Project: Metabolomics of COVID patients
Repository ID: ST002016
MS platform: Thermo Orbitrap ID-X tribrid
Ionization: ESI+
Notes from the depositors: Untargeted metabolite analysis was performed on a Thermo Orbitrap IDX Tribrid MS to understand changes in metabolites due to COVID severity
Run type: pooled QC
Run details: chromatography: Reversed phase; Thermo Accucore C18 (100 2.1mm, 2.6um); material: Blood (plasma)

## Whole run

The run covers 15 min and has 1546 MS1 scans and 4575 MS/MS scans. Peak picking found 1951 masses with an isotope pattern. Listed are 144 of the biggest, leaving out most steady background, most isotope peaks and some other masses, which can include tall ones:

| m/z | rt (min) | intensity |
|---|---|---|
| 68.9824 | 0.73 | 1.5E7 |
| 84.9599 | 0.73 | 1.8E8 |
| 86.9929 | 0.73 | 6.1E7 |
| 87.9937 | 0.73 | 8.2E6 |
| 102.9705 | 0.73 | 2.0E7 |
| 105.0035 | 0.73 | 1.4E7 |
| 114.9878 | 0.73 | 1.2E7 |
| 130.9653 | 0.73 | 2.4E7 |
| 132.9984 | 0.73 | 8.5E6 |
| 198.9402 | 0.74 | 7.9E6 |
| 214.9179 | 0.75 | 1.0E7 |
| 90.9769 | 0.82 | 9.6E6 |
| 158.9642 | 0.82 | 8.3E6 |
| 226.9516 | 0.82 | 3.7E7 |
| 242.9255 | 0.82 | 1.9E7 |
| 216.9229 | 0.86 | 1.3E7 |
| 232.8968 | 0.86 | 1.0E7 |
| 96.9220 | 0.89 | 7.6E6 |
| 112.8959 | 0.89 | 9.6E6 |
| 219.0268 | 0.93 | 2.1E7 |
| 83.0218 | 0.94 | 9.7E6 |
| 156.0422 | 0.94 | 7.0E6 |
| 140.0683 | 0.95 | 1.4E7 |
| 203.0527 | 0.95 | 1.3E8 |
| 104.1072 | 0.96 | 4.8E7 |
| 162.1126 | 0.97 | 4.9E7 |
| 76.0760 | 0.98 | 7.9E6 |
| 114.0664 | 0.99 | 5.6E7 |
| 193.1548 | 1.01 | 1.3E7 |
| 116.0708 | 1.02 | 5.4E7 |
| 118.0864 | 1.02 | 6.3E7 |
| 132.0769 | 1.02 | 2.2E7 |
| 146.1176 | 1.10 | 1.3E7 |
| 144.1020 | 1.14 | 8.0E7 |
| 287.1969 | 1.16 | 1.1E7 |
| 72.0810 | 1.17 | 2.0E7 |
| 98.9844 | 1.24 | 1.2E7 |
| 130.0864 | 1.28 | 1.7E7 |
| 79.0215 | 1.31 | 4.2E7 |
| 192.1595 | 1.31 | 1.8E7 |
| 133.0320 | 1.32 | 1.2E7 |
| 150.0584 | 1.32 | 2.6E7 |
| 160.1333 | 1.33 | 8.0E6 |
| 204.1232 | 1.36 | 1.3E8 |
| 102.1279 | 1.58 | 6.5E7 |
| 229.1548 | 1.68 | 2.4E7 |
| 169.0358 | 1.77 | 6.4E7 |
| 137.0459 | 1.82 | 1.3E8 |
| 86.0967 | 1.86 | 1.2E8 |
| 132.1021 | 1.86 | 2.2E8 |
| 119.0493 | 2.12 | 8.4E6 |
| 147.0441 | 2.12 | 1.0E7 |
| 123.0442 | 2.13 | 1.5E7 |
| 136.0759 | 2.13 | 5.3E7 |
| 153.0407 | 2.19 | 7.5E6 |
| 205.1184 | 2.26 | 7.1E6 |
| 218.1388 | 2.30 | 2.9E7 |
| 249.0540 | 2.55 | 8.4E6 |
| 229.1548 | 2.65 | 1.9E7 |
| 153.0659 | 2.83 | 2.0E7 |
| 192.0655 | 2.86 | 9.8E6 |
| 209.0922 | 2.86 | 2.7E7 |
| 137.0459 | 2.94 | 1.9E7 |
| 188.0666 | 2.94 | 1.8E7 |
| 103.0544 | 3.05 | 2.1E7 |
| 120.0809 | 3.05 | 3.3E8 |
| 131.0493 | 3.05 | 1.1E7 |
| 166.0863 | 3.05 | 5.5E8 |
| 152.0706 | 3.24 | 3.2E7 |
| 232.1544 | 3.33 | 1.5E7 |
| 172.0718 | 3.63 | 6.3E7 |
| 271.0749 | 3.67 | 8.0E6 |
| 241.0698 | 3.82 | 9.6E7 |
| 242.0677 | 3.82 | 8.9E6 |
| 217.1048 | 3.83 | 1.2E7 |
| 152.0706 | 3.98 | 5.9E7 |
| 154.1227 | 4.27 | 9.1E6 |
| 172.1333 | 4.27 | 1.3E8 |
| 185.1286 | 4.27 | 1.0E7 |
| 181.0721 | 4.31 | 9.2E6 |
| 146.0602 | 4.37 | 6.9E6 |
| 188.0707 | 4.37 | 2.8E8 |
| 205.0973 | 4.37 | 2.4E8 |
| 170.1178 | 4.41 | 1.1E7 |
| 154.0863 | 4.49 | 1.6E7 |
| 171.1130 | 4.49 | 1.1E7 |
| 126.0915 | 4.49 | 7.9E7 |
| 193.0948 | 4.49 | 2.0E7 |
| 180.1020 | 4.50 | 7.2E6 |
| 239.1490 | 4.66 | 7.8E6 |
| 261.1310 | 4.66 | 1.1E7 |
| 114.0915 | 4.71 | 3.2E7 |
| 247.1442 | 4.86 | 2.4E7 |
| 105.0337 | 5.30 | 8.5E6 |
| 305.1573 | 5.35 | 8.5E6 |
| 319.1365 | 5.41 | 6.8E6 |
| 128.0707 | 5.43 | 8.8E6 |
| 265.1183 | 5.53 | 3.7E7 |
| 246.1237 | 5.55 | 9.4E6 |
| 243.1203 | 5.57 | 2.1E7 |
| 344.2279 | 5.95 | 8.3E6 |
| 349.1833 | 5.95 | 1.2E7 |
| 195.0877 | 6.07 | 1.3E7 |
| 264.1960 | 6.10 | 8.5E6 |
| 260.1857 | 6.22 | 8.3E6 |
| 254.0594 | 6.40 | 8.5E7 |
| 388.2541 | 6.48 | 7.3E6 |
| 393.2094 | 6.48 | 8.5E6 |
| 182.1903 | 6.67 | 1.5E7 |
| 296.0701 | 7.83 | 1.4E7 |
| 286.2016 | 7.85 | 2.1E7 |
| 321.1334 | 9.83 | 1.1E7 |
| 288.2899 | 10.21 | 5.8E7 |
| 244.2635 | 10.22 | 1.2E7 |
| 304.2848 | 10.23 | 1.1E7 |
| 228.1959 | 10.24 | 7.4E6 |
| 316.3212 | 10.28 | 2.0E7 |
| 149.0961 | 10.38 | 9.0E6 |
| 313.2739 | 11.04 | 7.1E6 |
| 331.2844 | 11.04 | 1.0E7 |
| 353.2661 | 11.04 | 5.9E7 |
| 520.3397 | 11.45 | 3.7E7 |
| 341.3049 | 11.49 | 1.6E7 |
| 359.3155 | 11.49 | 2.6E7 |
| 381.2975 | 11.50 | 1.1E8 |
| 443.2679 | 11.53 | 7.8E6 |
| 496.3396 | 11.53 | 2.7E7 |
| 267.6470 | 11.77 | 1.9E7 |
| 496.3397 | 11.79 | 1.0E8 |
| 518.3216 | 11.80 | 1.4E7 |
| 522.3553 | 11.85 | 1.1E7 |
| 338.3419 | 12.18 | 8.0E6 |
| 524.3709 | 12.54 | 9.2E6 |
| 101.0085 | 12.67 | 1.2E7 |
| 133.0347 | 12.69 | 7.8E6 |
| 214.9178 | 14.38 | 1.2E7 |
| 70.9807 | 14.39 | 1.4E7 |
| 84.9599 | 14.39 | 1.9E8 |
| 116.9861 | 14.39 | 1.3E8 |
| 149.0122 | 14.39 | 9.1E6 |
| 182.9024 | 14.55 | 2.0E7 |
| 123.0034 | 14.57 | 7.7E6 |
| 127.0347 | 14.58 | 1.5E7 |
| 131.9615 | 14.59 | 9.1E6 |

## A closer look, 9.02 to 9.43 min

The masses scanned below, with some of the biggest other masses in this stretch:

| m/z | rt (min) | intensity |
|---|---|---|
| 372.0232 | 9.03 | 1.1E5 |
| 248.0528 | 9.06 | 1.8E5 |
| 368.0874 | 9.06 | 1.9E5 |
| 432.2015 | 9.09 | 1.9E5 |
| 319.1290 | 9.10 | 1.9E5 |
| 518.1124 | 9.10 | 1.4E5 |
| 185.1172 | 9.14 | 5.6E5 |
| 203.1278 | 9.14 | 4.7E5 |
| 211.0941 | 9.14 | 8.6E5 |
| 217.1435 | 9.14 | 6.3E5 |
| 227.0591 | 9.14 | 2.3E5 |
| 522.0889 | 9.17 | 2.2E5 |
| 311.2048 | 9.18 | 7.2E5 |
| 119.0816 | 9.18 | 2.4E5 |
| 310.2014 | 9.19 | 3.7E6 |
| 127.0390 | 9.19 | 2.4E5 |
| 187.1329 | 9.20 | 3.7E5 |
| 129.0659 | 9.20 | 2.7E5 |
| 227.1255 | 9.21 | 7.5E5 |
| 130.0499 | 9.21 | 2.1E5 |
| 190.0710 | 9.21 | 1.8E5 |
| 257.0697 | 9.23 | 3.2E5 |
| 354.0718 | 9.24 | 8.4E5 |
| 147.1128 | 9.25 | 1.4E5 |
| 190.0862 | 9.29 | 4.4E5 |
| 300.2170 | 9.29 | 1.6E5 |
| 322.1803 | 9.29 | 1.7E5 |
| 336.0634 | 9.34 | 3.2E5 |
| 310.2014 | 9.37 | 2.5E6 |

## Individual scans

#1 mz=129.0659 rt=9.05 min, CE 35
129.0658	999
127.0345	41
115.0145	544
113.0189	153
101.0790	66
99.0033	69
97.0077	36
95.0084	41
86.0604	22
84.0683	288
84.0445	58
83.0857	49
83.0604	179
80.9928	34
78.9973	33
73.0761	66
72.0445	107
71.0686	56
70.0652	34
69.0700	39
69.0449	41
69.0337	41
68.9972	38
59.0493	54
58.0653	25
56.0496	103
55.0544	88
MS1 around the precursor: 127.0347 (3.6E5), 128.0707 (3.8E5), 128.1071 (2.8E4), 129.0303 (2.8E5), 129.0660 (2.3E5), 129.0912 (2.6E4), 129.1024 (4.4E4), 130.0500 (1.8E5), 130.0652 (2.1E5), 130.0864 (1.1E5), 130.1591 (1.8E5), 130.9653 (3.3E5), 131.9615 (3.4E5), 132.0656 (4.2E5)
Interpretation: Composition C5H9N2O2+; not identified further. Confidence 0.98. The spectrum may be mixed.
Peak assignments:
55.0544 = C4H7+
56.0496 = C3H6N+
58.0653 = C3H8N+
59.0493 = C3H7O+
68.9972 = C3HO2+
69.0337 = C4H5O+
69.0449 = C3H5N2+
70.0652 = C4H8N+
72.0445 = C3H6NO+
73.0761 = C3H9N2+
83.0604 = C4H7N2+
84.0445 = C4H6NO+
86.0604 = C4H8NO+
129.0658 = C5H9N2O2+ (precursor)

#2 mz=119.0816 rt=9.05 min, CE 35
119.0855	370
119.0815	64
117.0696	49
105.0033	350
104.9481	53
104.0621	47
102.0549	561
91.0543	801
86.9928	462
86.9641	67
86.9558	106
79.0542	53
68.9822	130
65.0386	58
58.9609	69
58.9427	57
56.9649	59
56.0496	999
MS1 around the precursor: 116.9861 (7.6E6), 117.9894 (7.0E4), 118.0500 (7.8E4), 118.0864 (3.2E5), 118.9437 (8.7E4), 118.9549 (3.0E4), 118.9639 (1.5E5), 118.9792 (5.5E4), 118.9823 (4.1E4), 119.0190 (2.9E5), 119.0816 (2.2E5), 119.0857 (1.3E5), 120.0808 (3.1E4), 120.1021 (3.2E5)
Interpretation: C4H11N2O2+; most likely C4H10N2O2 as [M+H]+. No structure assigned. The spectrum may be mixed.

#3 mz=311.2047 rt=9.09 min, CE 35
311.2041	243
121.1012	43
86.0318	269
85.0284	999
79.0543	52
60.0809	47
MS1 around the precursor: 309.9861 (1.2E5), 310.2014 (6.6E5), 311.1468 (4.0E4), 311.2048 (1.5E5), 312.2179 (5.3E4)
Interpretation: Composition C17H28NO4+; not identified further. What was isolated is the M+1 isotope of that ion. Confidence 0.93.

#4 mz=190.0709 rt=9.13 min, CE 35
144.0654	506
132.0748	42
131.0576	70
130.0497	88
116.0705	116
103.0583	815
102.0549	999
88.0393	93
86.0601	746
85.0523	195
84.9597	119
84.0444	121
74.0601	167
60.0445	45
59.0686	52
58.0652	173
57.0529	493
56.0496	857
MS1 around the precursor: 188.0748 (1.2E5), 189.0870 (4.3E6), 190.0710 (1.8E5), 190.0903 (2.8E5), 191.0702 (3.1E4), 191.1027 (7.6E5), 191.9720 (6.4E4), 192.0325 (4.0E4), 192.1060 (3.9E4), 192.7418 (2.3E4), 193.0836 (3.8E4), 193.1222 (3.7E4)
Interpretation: Composition C7H12NO5+; not identified further. Confidence 0.99.
Peak assignments:
56.0496 = C3H6N+
58.0652 = C3H8N+
60.0445 = C2H6NO+
74.0601 = C3H8NO+
84.0444 = C4H6NO+
86.0601 = C4H8NO+
88.0393 = C3H6NO2+
102.0549 = C4H8NO2+
116.0705 = C5H10NO2+
130.0497 = C5H8NO3+
144.0654 = C6H10NO3+

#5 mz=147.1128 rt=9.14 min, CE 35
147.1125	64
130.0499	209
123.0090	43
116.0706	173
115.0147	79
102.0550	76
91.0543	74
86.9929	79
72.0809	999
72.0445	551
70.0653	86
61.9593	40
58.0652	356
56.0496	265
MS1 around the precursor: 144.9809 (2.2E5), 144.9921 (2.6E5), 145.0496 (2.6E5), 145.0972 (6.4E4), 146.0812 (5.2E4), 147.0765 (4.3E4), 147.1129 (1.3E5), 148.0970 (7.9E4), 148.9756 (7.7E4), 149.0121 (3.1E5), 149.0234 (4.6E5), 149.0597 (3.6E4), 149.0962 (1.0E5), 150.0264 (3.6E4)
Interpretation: Composition C6H15N2O2+; not identified further. Confidence 1.00.
Peak assignments:
56.0496 = C3H6N+
58.0652 = C3H8N+
70.0653 = C4H8N+
72.0445 = C3H6NO+
72.0809 = C4H10N+
102.0550 = C4H8NO2+
116.0706 = C5H10NO2+
147.1125 = C6H15N2O2+ (precursor)

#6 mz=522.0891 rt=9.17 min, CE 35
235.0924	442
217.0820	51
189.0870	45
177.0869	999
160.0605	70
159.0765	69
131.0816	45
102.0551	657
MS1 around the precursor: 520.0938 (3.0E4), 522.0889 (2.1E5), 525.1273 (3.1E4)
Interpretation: Low-mass fragments fit 160.0605 C6H10NO4+, 159.0765 C6H11N2O3+, 102.0551 C4H8NO2+. Candidate ion formulas, none certain: C14H26N3O14P2+, score 0.35.

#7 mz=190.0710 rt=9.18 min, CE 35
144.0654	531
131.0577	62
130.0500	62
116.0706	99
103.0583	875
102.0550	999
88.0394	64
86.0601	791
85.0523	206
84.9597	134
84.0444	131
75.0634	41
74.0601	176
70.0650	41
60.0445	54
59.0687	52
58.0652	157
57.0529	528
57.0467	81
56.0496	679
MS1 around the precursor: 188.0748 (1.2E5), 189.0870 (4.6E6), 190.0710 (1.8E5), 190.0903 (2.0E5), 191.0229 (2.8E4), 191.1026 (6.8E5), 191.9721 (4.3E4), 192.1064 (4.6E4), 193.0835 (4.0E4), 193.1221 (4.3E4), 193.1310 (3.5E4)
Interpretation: Composition C7H12NO5+; not identified further. Confidence 0.99.
Peak assignments:
56.0496 = C3H6N+
58.0652 = C3H8N+
60.0445 = C2H6NO+
70.0650 = C4H8N+
74.0601 = C3H8NO+
84.0444 = C4H6NO+
86.0601 = C4H8NO+
88.0394 = C3H6NO2+
102.0550 = C4H8NO2+
116.0706 = C5H10NO2+
130.0500 = C5H8NO3+
144.0654 = C6H10NO3+

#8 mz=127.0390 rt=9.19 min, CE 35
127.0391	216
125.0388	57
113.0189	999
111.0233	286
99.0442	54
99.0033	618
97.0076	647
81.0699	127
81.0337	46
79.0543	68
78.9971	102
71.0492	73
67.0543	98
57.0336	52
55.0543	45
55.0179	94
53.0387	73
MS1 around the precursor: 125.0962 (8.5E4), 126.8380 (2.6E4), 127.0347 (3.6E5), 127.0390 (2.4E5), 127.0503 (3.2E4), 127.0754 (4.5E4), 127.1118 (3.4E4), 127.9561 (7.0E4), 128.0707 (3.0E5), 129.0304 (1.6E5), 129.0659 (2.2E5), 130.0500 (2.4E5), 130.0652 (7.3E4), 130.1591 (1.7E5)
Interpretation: Ion formula probably C6H7O3+. Much of the strong signal is not assigned to this ion. The spectrum may be mixed.

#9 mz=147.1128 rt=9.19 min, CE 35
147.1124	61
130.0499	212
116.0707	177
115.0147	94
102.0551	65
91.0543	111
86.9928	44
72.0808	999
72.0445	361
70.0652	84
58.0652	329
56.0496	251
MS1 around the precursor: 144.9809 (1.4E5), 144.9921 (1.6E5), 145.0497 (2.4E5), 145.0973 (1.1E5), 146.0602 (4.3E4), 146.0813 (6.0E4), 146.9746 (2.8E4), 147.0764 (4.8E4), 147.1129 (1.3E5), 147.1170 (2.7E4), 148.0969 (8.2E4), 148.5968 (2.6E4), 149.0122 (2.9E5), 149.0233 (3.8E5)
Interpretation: Composition C6H15N2O2+; not identified further. Confidence 1.00.
Peak assignments:
56.0496 = C3H6N+
58.0652 = C3H8N+
70.0652 = C4H8N+
72.0445 = C3H6NO+
72.0808 = C4H10N+
102.0551 = C4H8NO2+
116.0707 = C5H10NO2+
147.1124 = C6H15N2O2+ (precursor)

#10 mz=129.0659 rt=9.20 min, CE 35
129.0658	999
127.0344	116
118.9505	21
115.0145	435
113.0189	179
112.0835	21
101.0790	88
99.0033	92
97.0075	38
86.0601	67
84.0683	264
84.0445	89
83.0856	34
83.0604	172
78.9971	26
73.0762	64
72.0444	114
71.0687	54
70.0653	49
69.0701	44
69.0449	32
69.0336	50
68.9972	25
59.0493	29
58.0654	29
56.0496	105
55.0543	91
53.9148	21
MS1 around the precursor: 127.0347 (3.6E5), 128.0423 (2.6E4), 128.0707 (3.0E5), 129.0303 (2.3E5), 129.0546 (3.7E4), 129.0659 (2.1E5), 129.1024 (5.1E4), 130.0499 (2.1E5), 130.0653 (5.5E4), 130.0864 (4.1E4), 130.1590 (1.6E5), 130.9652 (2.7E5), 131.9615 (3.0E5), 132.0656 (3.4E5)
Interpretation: Composition C5H9N2O2+; not identified further. Confidence 0.98. The spectrum may be mixed.
Peak assignments:
55.0543 = C4H7+
56.0496 = C3H6N+
58.0654 = C3H8N+
59.0493 = C3H7O+
68.9972 = C3HO2+
69.0336 = C4H5O+
69.0449 = C3H5N2+
70.0653 = C4H8N+
72.0444 = C3H6NO+
73.0762 = C3H9N2+
83.0604 = C4H7N2+
84.0445 = C4H6NO+
86.0601 = C4H8NO+
129.0658 = C5H9N2O2+ (precursor)

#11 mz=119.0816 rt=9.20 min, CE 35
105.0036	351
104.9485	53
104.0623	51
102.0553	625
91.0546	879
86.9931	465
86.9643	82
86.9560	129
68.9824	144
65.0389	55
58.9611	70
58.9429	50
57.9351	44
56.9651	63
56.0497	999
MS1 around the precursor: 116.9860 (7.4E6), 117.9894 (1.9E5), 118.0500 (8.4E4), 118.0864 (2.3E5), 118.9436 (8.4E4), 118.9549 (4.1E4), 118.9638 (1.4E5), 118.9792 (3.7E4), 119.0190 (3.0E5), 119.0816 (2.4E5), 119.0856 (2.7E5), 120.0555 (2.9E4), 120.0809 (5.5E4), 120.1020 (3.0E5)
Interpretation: C4H11N2O2+; most likely C4H10N2O2 as [M+H]+. No structure assigned. The spectrum may be mixed.

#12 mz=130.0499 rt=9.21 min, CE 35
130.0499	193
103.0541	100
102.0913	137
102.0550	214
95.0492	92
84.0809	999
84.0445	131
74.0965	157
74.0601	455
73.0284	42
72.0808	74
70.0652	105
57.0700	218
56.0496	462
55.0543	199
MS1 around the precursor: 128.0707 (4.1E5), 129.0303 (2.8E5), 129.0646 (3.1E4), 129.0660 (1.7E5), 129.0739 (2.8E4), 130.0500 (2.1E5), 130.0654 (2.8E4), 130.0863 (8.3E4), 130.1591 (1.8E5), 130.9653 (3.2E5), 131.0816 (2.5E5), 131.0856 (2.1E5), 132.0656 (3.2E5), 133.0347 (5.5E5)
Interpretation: Composition C5H8NO3+; not identified further. The spectrum may be mixed.

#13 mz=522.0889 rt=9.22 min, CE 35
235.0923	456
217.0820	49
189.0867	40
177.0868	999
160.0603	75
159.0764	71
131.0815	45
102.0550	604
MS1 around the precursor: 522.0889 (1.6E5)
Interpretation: Low-mass fragments fit 160.0603 C6H10NO4+, 159.0764 C6H11N2O3+, 102.0550 C4H8NO2+. Candidate ion formulas, none certain: C14H26N3O14P2+, score 0.44.

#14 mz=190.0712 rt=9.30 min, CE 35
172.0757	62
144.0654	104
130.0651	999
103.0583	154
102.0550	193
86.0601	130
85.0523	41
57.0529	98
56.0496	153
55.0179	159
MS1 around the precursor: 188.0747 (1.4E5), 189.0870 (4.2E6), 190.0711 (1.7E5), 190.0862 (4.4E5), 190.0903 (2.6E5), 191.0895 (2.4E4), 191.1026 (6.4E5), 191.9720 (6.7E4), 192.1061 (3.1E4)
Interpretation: C7H12NO5+; most likely C7H11NO5 as [M+H]+. No structure assigned. Much of the strong signal is not assigned to this ion. The spectrum may be mixed.

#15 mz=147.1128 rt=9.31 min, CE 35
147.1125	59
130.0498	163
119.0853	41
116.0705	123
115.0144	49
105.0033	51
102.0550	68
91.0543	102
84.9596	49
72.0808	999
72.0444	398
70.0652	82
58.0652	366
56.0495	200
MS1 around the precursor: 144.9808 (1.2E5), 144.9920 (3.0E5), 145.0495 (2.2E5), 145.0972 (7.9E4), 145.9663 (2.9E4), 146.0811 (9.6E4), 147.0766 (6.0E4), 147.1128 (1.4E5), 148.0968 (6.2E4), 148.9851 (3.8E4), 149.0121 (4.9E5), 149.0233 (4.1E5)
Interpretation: Composition C6H15N2O2+; not identified further. Confidence 1.00.
Peak assignments:
56.0495 = C3H6N+
58.0652 = C3H8N+
70.0652 = C4H8N+
72.0444 = C3H6NO+
72.0808 = C4H10N+
102.0550 = C4H8NO2+
116.0705 = C5H10NO2+
147.1125 = C6H15N2O2+ (precursor)

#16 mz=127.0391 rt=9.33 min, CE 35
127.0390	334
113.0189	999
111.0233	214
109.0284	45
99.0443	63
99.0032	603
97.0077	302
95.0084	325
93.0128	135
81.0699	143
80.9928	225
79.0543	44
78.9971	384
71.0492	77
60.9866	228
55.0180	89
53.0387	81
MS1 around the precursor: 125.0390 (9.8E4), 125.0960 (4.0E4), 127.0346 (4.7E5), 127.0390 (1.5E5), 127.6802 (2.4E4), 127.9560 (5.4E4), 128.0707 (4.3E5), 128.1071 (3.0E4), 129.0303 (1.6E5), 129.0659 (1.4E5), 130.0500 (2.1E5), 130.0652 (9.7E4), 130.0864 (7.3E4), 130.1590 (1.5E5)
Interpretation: Ion formula probably C6H7O3+. Much of the strong signal is not assigned to this ion. The spectrum may be mixed.

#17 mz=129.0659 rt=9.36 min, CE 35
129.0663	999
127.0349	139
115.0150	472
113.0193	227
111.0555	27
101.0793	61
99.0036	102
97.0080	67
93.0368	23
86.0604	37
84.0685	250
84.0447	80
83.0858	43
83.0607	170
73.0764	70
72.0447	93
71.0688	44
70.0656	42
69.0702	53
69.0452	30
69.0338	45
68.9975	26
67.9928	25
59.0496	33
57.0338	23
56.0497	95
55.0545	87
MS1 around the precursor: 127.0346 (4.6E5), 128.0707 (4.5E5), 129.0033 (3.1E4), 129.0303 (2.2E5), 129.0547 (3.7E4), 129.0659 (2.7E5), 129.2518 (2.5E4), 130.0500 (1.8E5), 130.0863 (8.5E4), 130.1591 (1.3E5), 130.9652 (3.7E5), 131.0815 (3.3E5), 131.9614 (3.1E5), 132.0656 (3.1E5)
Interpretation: Composition C5H9N2O2+; not identified further. The spectrum may be mixed.

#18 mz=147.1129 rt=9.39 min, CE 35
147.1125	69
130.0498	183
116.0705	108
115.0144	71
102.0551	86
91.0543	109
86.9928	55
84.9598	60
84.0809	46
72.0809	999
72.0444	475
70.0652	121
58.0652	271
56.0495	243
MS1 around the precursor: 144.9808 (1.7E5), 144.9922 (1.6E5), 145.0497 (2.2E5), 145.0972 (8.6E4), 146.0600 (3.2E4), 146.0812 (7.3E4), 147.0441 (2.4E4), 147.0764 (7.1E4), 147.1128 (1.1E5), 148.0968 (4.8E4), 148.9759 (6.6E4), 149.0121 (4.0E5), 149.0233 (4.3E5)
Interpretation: Composition C6H15N2O2+; not identified further. Confidence 1.00.
Peak assignments:
56.0495 = C3H6N+
58.0652 = C3H8N+
70.0652 = C4H8N+
72.0444 = C3H6NO+
72.0809 = C4H10N+
84.0809 = C5H10N+
102.0551 = C4H8NO2+
116.0705 = C5H10NO2+
147.1125 = C6H15N2O2+ (precursor)

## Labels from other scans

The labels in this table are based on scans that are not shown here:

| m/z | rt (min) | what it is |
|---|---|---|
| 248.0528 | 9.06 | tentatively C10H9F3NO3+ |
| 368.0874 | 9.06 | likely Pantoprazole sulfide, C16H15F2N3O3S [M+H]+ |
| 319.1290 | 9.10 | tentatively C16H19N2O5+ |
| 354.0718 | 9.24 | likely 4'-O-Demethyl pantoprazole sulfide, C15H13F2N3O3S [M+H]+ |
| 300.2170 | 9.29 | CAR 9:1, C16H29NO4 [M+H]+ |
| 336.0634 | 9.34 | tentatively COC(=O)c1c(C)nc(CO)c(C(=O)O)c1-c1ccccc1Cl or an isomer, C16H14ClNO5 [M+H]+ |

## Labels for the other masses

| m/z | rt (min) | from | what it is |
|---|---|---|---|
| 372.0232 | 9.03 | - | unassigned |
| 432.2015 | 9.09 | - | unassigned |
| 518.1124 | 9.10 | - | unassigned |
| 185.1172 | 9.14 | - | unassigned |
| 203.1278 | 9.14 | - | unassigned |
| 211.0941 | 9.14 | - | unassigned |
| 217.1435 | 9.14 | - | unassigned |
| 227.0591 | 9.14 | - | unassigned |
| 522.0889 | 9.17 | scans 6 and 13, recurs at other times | unassigned (perhaps background, or a peak's tail) |
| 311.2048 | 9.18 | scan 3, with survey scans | probably an isotope peak of 310.2014 |
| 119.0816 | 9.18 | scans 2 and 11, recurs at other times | probably C4H10N2O2 [M+H]+ (the spectrum may be mixed) (perhaps background, or a peak's tail) |
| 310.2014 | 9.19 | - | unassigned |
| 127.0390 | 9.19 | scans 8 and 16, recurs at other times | tentatively C6H7O3+ (the spectrum may be mixed) (perhaps background, or a peak's tail) |
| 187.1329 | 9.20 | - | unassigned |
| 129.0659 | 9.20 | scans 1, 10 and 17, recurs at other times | C5H9N2O2+ (the spectrum may be mixed) (perhaps background, or a peak's tail) |
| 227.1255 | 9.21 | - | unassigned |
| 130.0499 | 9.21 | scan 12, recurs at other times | probably C5H8NO3+ (the spectrum may be mixed) (perhaps background, or a peak's tail) |
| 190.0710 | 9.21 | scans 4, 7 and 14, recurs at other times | probably C7H11NO5 [M+H]+ (the spectrum may be mixed) (perhaps background, or a peak's tail) |
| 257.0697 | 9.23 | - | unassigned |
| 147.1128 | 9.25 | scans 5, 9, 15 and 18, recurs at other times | C6H15N2O2+ (perhaps background, or a peak's tail) |
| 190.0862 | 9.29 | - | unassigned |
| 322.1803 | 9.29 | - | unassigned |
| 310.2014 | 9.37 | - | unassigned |